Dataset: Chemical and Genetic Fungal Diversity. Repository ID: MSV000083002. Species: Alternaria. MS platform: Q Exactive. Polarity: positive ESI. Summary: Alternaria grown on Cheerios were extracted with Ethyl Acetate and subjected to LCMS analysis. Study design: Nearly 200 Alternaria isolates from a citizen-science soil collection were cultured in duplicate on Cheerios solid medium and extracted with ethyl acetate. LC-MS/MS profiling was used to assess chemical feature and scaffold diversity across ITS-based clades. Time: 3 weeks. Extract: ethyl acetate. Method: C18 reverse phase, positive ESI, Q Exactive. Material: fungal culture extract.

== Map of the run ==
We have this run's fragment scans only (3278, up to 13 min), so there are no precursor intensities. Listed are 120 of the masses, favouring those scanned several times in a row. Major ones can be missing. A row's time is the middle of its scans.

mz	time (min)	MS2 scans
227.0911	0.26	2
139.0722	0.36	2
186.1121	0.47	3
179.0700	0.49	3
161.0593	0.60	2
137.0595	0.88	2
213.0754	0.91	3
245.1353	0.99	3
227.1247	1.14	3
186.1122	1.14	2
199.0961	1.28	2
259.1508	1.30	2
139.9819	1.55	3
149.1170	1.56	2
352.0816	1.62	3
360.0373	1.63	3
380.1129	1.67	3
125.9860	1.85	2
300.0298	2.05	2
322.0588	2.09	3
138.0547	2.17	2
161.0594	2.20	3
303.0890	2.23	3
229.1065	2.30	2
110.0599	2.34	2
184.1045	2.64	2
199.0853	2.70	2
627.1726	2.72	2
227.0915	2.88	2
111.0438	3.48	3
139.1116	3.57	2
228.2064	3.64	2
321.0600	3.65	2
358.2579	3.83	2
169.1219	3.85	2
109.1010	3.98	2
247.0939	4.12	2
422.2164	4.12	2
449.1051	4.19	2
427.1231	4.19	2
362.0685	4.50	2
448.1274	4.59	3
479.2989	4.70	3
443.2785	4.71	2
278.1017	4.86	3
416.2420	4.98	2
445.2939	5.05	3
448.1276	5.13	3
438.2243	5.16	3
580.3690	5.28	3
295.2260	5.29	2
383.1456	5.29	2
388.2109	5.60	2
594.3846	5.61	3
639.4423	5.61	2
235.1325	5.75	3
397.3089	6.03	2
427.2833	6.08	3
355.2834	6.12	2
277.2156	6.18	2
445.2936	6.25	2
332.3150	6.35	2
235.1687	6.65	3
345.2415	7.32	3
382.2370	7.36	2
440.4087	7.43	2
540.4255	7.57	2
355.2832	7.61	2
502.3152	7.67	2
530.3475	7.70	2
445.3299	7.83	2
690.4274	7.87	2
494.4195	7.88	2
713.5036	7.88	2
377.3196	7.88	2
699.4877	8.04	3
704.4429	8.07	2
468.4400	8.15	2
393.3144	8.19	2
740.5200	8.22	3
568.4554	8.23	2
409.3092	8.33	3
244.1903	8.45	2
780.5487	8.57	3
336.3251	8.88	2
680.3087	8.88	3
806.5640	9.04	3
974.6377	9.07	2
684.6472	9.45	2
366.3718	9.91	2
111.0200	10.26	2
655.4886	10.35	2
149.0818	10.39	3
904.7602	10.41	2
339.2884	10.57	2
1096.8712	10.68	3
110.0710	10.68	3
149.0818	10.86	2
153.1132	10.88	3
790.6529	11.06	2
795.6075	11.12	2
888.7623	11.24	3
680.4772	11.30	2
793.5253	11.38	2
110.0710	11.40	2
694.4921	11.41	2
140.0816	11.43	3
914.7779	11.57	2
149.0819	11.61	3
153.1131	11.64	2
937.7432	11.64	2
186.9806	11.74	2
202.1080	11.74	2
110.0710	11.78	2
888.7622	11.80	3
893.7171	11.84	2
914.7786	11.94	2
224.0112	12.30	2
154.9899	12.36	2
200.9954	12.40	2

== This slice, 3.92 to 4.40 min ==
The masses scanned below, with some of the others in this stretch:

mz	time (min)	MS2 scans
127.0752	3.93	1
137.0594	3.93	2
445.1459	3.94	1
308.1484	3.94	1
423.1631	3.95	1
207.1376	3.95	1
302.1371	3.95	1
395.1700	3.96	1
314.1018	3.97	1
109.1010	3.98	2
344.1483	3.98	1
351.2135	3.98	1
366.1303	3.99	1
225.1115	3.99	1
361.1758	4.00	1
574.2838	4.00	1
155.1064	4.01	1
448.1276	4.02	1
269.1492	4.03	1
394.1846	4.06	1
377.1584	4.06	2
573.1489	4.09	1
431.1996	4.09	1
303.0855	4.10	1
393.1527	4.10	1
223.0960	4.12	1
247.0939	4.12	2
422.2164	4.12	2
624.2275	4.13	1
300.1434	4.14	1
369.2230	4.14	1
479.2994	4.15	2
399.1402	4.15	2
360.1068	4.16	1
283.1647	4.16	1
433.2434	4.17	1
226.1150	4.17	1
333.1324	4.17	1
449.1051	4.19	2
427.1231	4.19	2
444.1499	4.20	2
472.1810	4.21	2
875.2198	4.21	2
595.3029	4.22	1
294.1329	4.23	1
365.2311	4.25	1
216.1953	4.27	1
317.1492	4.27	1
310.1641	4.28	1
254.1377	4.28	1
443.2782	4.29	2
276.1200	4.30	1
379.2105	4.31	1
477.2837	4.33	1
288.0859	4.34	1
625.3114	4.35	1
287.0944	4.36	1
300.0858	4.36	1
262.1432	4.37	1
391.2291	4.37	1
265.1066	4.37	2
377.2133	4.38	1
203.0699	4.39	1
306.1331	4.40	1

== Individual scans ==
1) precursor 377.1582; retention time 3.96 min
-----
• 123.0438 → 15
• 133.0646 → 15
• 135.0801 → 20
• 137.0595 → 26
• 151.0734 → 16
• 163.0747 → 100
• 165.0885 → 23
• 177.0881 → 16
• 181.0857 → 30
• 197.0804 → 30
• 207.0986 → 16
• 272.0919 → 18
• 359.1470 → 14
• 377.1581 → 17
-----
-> Likely formula C20H24O7 ([M+H]+, ion C20H25O7+). (p = 0.85).
Peaks: 377.1581 C20H25O7+ (precursor) | 359.1470 C20H23O6+ loss of H2O | 197.0804 C10H13O4+ | 181.0857 C10H13O3+ | 163.0747 C10H11O2+ | 137.0595 C8H9O2+ | 135.0801 C9H11O+ | 133.0646 C9H9O+ | 123.0438 C7H7O2+

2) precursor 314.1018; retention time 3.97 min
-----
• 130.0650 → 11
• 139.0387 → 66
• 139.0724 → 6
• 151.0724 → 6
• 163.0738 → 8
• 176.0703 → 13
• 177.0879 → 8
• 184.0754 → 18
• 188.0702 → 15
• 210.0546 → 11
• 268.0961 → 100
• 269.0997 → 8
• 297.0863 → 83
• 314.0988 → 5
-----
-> Likely formula C17H15NO5 ([M+H]+, ion C17H16NO5+). (p = 0.94).
Peaks: 314.0988 C17H16NO5+ (precursor) | 268.0961 C16H14NO3+ loss of CH2O2 | 210.0546 C13H8NO2+ | 188.0702 C11H10NO2+ | 184.0754 C12H10NO+ | 176.0703 C10H10NO2+ | 139.0387 C7H7O3+ | 130.0650 C9H8N+

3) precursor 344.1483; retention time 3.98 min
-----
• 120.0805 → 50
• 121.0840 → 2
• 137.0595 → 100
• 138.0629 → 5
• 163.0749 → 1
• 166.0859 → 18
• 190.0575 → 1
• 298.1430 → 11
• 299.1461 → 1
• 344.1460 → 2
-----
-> Ion formula C19H22NO5+; adduct and structure open. (p = 1.00).
Peaks: 344.1460 C19H22NO5+ (precursor) | 298.1430 C18H20NO3+ loss of CH2O2 | 166.0859 C9H12NO2+ | 137.0595 C8H9O2+ | 120.0805 C8H10N+

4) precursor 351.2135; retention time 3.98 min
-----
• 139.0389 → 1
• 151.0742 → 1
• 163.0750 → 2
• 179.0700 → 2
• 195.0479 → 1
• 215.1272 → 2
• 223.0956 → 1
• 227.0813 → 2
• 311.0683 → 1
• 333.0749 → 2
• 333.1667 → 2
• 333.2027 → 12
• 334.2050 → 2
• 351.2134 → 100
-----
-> Best ion formula, uncertain: C18H32NaO5+. (p = 0.59).
Peaks: 351.2134 C18H32NaO5+ (precursor) | 333.2027 C18H30NaO4+ loss of H2O | 215.1272 C11H19O4+ | 179.0700 C10H11O3+ | 163.0750 C10H11O2+ | 151.0742 C9H11O2+ | 139.0389 C7H7O3+

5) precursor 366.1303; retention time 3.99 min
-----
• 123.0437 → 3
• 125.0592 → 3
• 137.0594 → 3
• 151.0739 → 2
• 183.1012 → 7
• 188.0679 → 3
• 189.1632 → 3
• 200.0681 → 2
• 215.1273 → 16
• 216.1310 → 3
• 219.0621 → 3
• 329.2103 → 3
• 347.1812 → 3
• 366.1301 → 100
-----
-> Best ion formula, uncertain: C19H21NNaO5+. Another ion of the same compound would help confirm this. (p = 0.75).
Peaks: 366.1301 C19H21NNaO5+ (precursor) | 219.0621 C10H12NaO4+ | 200.0681 C10H11NNaO2+ | 188.0679 C9H11NNaO2+ | 183.1012 C10H15O3+ | 137.0594 C8H9O2+ | 125.0592 C7H9O2+ | 123.0437 C7H7O2+

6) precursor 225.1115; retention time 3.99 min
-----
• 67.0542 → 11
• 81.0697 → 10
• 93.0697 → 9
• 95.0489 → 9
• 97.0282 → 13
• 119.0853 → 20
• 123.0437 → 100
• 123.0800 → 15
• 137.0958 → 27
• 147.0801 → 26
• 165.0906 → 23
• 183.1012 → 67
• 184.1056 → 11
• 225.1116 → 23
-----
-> Likely formula C12H16O4 ([M+H]+, ion C12H17O4+). (p = 0.98).
Peaks: 225.1116 C12H17O4+ (precursor) | 183.1012 C10H15O3+ loss of C2H2O | 165.0906 C10H13O2+ loss of C2H4O2 | 147.0801 C10H11O+ loss of C2H6O3 | 137.0958 C9H13O+ loss of C3H4O3 | 123.0800 C8H11O+ | 123.0437 C7H7O2+ | 119.0853 C9H11+ | 97.0282 C5H5O2+ | 95.0489 C6H7O+ | 93.0697 C7H9+ | 81.0697 C6H9+ | 67.0542 C5H7+

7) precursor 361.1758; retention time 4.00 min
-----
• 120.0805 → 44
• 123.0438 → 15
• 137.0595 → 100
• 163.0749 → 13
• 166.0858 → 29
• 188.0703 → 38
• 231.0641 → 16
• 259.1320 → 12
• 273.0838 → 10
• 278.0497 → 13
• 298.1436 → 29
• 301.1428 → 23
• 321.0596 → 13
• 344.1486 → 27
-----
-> Best ion formula, uncertain: C19H25N2O5+. (p = 0.78).
Peaks: 344.1486 C19H22NO5+ loss of NH3 | 301.1428 C18H21O4+ loss of CH4N2O | 298.1436 C18H20NO3+ loss of CH5NO2 | 259.1320 C16H19O3+ | 231.0641 C13H11O4+ | 188.0703 C11H10NO2+ | 166.0858 C9H12NO2+ | 163.0749 C10H11O2+ | 137.0595 C8H9O2+ | 123.0438 C7H7O2+ | 120.0805 C8H10N+

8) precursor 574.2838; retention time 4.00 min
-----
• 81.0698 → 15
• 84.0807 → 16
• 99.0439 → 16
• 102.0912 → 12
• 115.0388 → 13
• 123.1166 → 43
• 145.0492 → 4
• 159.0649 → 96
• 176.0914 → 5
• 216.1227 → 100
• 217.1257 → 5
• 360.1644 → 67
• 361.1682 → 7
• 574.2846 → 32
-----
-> Best ion formula, uncertain: C27H44NO12+. (p = 0.78).
Peaks: 574.2846 C27H44NO12+ (precursor) | 360.1644 C16H26NO8+ | 216.1227 C10H18NO4+ | 176.0914 C7H14NO4+ | 159.0649 C7H11O4+ | 123.1166 C9H15+ | 115.0388 C5H7O3+ | 102.0912 C5H12NO+ | 99.0439 C5H7O2+ | 84.0807 C5H10N+ | 81.0698 C6H9+

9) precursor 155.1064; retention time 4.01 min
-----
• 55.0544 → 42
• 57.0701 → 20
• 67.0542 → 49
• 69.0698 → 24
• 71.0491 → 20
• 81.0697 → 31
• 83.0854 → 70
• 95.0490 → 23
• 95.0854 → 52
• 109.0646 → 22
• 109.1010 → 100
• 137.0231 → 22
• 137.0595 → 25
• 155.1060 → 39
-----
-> Likely formula C9H14O2 ([M+H]+, ion C9H15O2+). (p = 0.79).
Possible structures for C9H14O2 [M+H]+ (probability): 5-pent-1-enyloxolan-2-one, CCCC=CC1CCC(=O)O1 (15%) | other (85%)
Peaks: 155.1060 C9H15O2+ (precursor) | 109.1010 C8H13+ loss of CH2O2 | 109.0646 C7H9O+ loss of C2H6O | 95.0854 C7H11+ loss of C2H4O2 | 95.0490 C6H7O+ loss of C3H8O | 83.0854 C6H11+ loss of C3H4O2 | 81.0697 C6H9+ loss of C3H6O2 | 71.0491 C4H7O+ loss of C5H8O | 69.0698 C5H9+ loss of C4H6O2 | 67.0542 C5H7+ loss of C4H8O2 | 57.0701 C4H9+ loss of C5H6O2 | 55.0544 C4H7+

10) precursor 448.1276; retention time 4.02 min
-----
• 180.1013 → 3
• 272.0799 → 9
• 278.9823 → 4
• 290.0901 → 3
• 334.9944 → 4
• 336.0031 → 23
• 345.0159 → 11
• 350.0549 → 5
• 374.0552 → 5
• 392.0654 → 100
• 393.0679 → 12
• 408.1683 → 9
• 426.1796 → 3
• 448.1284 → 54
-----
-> Reads as metal adduct ion. (p = 0.50)

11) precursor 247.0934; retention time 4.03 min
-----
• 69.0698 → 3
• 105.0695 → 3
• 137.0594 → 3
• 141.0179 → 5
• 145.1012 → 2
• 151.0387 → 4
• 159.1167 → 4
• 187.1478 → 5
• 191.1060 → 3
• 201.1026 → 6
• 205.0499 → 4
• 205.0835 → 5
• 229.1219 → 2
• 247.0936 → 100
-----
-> Ion formula C12H16NaO4+; adduct and structure open. Another ion of the same compound would help confirm this. (p = 0.98).
Peaks: 247.0936 C12H16NaO4+ (precursor) | 205.0835 C10H14NaO3+ loss of C2H2O | 151.0387 C8H7O3+ loss of C4H9NaO | 145.1012 C11H13+ | 141.0179 C6H5O4+ | 137.0594 C8H9O2+ | 105.0695 C8H9+ | 69.0698 C5H9+

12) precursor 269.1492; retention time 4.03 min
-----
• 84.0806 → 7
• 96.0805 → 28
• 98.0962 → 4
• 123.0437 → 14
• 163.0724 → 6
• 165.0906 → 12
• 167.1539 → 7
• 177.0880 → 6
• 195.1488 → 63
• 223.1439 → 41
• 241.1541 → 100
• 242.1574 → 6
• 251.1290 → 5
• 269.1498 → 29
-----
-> Likely formula C13H20N2O4 ([M+H]+, ion C13H21N2O4+). (p = 0.94).
Possible structures for C13H20N2O4 [M+H]+ (probability): Gramipiperazine B, CCC(C)C1NC(=O)C2CCCC(C(=O)O)N2C1=O (25%) | CC(C)CC1NC(=O)C2CCCC(C(=O)O)N2C1=O (in silico) (3%) | other (72%)
Peaks: 269.1498 C13H21N2O4+ (precursor) | 241.1541 C12H21N2O3+ loss of CO | 223.1439 C12H19N2O2+ loss of CH2O2 | 195.1488 C11H19N2O+ loss of C2H2O3 | 167.1539 C10H19N2+ | 165.0906 C10H13O2+ | 123.0437 C7H7O2+ | 98.0962 C6H12N+ | 96.0805 C6H10N+ | 84.0806 C5H10N+

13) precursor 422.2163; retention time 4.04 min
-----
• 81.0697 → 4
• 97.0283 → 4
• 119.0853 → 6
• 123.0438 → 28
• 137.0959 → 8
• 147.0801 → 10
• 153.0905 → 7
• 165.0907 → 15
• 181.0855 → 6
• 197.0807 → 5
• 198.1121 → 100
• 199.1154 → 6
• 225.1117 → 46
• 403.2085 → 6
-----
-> Ion formula C22H32NO7+; adduct and structure open. (p = 0.92).
Peaks: 225.1117 C12H17O4+ | 198.1121 C10H16NO3+ | 197.0807 C10H13O4+ | 181.0855 C10H13O3+ | 165.0907 C10H13O2+ | 153.0905 C9H13O2+ | 147.0801 C10H11O+ | 137.0959 C9H13O+ | 123.0438 C7H7O2+ | 119.0853 C9H11+ | 97.0283 C5H5O2+

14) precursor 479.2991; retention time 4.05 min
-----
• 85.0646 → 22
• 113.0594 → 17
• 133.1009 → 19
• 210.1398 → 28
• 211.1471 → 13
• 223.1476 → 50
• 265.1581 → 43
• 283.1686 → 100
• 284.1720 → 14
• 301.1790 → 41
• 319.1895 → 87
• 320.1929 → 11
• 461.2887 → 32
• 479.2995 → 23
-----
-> Likely formula C27H42O7 ([M+H]+, ion C27H43O7+). (p = 0.99). Likely class: Steroids and steroid derivatives.
Peaks: 479.2995 C27H43O7+ (precursor) | 461.2887 C27H41O6+ loss of H2O | 319.1895 C19H27O4+ | 301.1790 C19H25O3+ | 223.1476 C17H19+ | 211.1471 C16H19+ | 210.1398 C16H18+• | 133.1009 C10H13+ | 113.0594 C6H9O2+ | 85.0646 C5H9O+

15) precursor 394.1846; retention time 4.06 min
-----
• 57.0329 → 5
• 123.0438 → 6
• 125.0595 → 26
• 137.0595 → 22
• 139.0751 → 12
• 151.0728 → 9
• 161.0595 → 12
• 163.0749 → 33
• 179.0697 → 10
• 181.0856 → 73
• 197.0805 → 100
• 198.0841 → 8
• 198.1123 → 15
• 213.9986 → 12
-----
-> Comes out with scan 1, and the two masses fit one molecule, C20H24O7, as [M+H]+ there and [M+NH4]+ here. The ion is then C20H28NO7+.
Peaks: 213.9986 C7H4NO7+ | 198.1123 C10H16NO3+ | 197.0805 C10H13O4+ | 181.0856 C10H13O3+ | 179.0697 C10H11O3+ | 163.0749 C10H11O2+ | 161.0595 C10H9O2+ | 139.0751 C8H11O2+ | 137.0595 C8H9O2+ | 125.0595 C7H9O2+ | 123.0438 C7H7O2+ | 57.0329 C3H5O+

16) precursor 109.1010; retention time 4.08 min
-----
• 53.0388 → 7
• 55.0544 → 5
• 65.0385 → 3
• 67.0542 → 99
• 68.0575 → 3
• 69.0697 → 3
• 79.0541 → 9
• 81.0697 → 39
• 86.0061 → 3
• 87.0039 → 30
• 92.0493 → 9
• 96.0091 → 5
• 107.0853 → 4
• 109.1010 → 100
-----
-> Ion formula C8H13+; adduct and structure open. (p = 1.00).
Peaks: 109.1010 C8H13+ (precursor) | 81.0697 C6H9+ loss of C2H4 | 79.0541 C6H7+ loss of C2H6 | 67.0542 C5H7+ loss of C3H6 | 55.0544 C4H7+ loss of C4H6 | 53.0388 C4H5+ loss of C4H8

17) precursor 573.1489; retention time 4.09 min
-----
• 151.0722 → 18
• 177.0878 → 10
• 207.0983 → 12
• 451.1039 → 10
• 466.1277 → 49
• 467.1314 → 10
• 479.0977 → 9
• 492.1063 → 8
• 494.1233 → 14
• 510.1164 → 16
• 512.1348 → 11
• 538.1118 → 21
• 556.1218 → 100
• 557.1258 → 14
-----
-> Likely formula C30H21NO10 ([M+NH4]+, ion C30H25N2O10+). (p = 0.95).
Peaks: 556.1218 C30H22NO10+ loss of NH3 | 538.1118 C30H20NO9+ loss of H2O + NH3 | 512.1348 C29H22NO8+ loss of CH3NO2 | 510.1164 C29H20NO8+ loss of CH5NO2 | 494.1233 C29H20NO7+ loss of CH5NO3 | 492.1063 C29H18NO7+ | 479.0977 C25H19O10+ loss of C5H6N2 | 466.1277 C28H20NO6+

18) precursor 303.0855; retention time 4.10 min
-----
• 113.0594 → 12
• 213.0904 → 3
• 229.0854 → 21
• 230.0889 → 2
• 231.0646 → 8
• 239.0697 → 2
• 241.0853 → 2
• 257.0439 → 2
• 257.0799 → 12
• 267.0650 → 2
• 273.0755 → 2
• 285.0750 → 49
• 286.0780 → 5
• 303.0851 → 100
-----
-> Likely formula C16H14O6 ([M+H]+, ion C16H15O6+). (p = 0.93).
Peaks: 303.0851 C16H15O6+ (precursor) | 285.0750 C16H13O5+ loss of H2O | 267.0650 C16H11O4+ loss of 2 H2O | 257.0799 C15H13O4+ loss of CH2O2 | 257.0439 C14H9O5+ loss of C2H6O | 241.0853 C15H13O3+ loss of CH2O3 | 239.0697 C15H11O3+ loss of CH2O2 + H2O | 231.0646 C13H11O4+ loss of C3H4O2 | 229.0854 C14H13O3+ loss of C2H2O3 | 213.0904 C14H13O2+ loss of C2H2O4 | 113.0594 C6H9O2+

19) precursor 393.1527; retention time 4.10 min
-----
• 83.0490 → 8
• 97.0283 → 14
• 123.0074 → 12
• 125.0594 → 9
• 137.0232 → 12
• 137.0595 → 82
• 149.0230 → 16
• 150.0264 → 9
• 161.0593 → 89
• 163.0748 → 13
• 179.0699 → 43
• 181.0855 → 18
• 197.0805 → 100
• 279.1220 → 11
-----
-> Ion formula C20H25O8+; adduct and structure open. (p = 0.99).
Peaks: 279.1220 C15H19O5+ | 197.0805 C10H13O4+ | 181.0855 C10H13O3+ | 179.0699 C10H11O3+ | 163.0748 C10H11O2+ | 161.0593 C10H9O2+ | 149.0230 C8H5O3+ | 137.0595 C8H9O2+ | 137.0232 C7H5O3+ | 125.0594 C7H9O2+ | 97.0283 C5H5O2+ | 83.0490 C5H7O+

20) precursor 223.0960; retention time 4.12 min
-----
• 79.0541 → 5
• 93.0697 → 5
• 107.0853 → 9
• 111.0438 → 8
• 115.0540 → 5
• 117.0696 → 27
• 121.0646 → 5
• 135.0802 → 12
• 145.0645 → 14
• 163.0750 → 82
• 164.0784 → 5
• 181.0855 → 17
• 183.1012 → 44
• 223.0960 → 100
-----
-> Ion formula C12H15O4+; adduct and structure open. (p = 1.00).
Peaks: 223.0960 C12H15O4+ (precursor) | 181.0855 C10H13O3+ loss of C2H2O | 163.0750 C10H11O2+ loss of C2H4O2 | 145.0645 C10H9O+ loss of C2H6O3 | 135.0802 C9H11O+ loss of C3H4O3 | 121.0646 C8H9O+ | 117.0696 C9H9+ | 115.0540 C9H7+ | 111.0438 C6H7O2+ | 107.0853 C8H11+ | 93.0697 C7H9+ | 79.0541 C6H7+

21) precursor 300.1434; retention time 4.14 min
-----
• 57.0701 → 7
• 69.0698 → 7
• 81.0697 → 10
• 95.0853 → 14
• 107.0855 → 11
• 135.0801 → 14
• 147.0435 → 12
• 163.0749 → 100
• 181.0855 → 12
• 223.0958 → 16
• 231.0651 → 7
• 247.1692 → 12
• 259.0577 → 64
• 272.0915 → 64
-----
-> Best ion formula, uncertain: C14H22NO6+. (p = 0.85).
Peaks: 223.0958 C12H15O4+ loss of C2H7NO2 | 181.0855 C10H13O3+ | 163.0749 C10H11O2+ | 147.0435 C9H7O2+ | 135.0801 C9H11O+ | 107.0855 C8H11+ | 95.0853 C7H11+ | 81.0697 C6H9+ | 69.0698 C5H9+ | 57.0701 C4H9+

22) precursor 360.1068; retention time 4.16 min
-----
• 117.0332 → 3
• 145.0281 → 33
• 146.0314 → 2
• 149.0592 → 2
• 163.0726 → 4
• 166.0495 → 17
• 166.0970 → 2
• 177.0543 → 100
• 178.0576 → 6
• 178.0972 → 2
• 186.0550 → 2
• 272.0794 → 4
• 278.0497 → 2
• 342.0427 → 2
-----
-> Likely formula C18H17NO7 ([M+H]+, ion C18H18NO7+). (p = 0.97). Likely class: Cinnamic acids and derivatives.
Peaks: 177.0543 C10H9O3+ | 166.0495 C8H8NO3+ | 145.0281 C9H5O2+

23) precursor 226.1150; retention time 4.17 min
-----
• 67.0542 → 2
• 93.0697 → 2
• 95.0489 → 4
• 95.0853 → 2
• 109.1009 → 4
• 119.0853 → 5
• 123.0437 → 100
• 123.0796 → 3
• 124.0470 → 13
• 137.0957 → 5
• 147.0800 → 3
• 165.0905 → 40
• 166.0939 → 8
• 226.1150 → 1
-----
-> Likely formula C12H16O4 ([M+H]+, ion C12H17O4+). The selected precursor is its M+1 isotope peak. (p = 0.91)

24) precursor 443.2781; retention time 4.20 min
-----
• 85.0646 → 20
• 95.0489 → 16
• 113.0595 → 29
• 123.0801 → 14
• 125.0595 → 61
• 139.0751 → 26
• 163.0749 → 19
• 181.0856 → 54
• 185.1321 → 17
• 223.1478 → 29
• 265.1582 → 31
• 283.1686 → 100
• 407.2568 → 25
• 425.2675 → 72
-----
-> Ion formula C27H39O5+; adduct and structure open. (p = 1.00).
Peaks: 425.2675 C27H37O4+ loss of H2O | 407.2568 C27H35O3+ loss of 2 H2O | 283.1686 C19H23O2+ | 265.1582 C19H21O+ | 223.1478 C17H19+ | 185.1321 C14H17+ | 181.0856 C10H13O3+ | 163.0749 C10H11O2+ | 139.0751 C8H11O2+ | 125.0595 C7H9O2+ | 123.0801 C8H11O+ | 113.0595 C6H9O2+ | 95.0489 C6H7O+ | 85.0646 C5H9O+

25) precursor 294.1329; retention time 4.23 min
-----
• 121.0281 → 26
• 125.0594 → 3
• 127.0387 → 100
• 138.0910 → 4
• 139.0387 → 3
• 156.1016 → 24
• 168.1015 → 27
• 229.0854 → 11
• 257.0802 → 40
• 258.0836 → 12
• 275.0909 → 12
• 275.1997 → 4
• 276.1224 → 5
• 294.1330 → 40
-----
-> Likely formula C15H19NO5 ([M+H]+, ion C15H20NO5+). (p = 0.93).
Peaks: 294.1330 C15H20NO5+ (precursor) | 276.1224 C15H18NO4+ loss of H2O | 229.0854 C14H13O3+ | 168.1015 C9H14NO2+ | 156.1016 C8H14NO2+ | 127.0387 C6H7O3+ | 121.0281 C7H5O2+

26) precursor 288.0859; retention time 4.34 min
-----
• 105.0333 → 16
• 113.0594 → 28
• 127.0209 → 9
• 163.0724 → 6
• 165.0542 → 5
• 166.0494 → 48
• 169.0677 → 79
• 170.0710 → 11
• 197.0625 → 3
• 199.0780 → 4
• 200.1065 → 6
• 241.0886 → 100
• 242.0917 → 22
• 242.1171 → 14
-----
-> Ion formula C15H14NO5+; adduct and structure open. A better scan would help confirm this. Some main peaks are unassigned, so the spectrum may be mixed.

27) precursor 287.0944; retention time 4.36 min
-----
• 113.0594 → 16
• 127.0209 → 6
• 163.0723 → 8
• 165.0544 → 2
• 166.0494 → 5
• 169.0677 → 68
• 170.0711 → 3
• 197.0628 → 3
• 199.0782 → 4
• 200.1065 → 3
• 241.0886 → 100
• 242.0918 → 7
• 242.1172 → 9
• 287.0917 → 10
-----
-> Neutral losses: CH2O2 to 241.0886. Small ions: 113.0594 C6H9O2+. Candidate ion formulas, none certain: C13H19O5S+ 0.26. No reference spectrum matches.

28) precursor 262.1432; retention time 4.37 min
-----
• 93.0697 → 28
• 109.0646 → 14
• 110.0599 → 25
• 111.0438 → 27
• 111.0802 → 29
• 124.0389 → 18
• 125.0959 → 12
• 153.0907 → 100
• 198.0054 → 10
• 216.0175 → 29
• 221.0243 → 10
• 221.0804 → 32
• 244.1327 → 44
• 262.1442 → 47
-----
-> Ion formula C15H20NO3+; adduct and structure open. (p = 1.00).
Peaks: 262.1442 C15H20NO3+ (precursor) | 244.1327 C15H18NO2+ loss of H2O | 153.0907 C9H13O2+ | 125.0959 C8H13O+ | 124.0389 C6H6NO2+ | 111.0802 C7H11O+ | 111.0438 C6H7O2+ | 110.0599 C6H8NO+ | 109.0646 C7H9O+ | 93.0697 C7H9+

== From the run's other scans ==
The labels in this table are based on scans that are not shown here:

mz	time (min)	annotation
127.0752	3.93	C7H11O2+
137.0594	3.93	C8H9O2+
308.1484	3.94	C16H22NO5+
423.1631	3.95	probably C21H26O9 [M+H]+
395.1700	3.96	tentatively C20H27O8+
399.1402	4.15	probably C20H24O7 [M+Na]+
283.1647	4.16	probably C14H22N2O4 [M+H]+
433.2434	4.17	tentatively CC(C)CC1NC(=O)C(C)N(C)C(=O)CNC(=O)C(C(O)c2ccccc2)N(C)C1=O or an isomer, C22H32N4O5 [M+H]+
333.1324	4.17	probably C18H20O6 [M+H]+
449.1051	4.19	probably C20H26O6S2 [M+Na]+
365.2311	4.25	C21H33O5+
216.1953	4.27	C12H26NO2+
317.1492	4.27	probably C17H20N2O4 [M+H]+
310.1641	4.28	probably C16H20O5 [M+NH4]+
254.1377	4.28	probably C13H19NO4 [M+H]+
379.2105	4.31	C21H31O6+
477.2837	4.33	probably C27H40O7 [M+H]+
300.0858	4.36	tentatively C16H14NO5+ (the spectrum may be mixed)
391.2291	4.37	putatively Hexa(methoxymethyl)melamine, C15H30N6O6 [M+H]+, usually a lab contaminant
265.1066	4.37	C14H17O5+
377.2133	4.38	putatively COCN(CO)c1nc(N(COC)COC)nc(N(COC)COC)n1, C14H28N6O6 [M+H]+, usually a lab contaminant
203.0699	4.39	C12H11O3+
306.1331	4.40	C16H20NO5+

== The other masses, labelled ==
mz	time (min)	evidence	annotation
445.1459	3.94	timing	probably [M+Na]+ of the molecule that gives 423.1631 (C21H26O9)
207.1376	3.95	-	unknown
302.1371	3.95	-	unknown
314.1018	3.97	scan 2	probably C17H15NO5 [M+H]+
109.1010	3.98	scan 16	C8H13+
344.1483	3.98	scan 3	C19H22NO5+
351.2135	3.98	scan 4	tentatively C18H32NaO5+
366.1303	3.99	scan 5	tentatively C19H21NNaO5+
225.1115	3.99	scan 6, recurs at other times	probably C12H16O4 [M+H]+ (perhaps background, or a peak's tail)
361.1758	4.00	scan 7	tentatively C19H25N2O5+
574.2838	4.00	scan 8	tentatively C27H44NO12+
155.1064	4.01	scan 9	probably C9H14O2 [M+H]+
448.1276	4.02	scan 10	probably a metal adduct ion
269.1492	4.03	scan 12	probably C13H20N2O4 [M+H]+
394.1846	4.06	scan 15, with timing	probably [M+NH4]+ of the molecule that gives 377.1584 (C20H24O7)
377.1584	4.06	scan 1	probably C20H24O7 [M+H]+
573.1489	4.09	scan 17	probably C30H21NO10 [M+NH4]+
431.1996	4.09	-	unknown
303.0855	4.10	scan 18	probably C16H14O6 [M+H]+
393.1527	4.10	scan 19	C20H25O8+
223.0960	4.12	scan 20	C12H15O4+
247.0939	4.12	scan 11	probably C12H16NaO4+
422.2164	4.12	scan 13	C22H32NO7+
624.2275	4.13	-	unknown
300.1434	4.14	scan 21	tentatively C14H22NO6+
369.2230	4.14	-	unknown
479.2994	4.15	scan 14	probably C27H42O7 [M+H]+
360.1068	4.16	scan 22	probably C18H17NO7 [M+H]+
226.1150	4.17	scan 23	perhaps an isotope peak of C12H17O4+
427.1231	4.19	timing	probably [M+H]+ of the molecule that gives 449.1051 (C20H26O6S2)
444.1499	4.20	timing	probably [M+NH4]+ of the molecule that gives 449.1051 (C20H26O6S2)
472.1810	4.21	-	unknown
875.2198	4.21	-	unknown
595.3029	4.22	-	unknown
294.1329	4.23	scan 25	probably C15H19NO5 [M+H]+
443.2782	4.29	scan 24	C27H39O5+
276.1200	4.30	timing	probably [M+Na]+ of the molecule that gives 254.1377 (C13H19NO4)
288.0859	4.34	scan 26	probably C15H14NO5+ (the spectrum may be mixed)
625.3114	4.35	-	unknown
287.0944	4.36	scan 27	unknown
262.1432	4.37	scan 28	C15H20NO3+

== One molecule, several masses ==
- At 3.95 min, 2 masses probably come from one molecule, C21H26O9: 423.1631 [M+H]+ and 445.1459 [M+Na]+.
- At 4.06 min, 2 masses probably come from one molecule, C20H24O7: 377.1584 [M+H]+ and 394.1846 [M+NH4]+.
- At 4.19 min, 3 masses probably come from one molecule, C20H26O6S2: 449.1051 [M+Na]+, 427.1231 [M+H]+ and 444.1499 [M+NH4]+.
- At 4.28 min, 2 masses probably come from one molecule, C13H19NO4: 254.1377 [M+H]+ and 276.1200 [M+Na]+.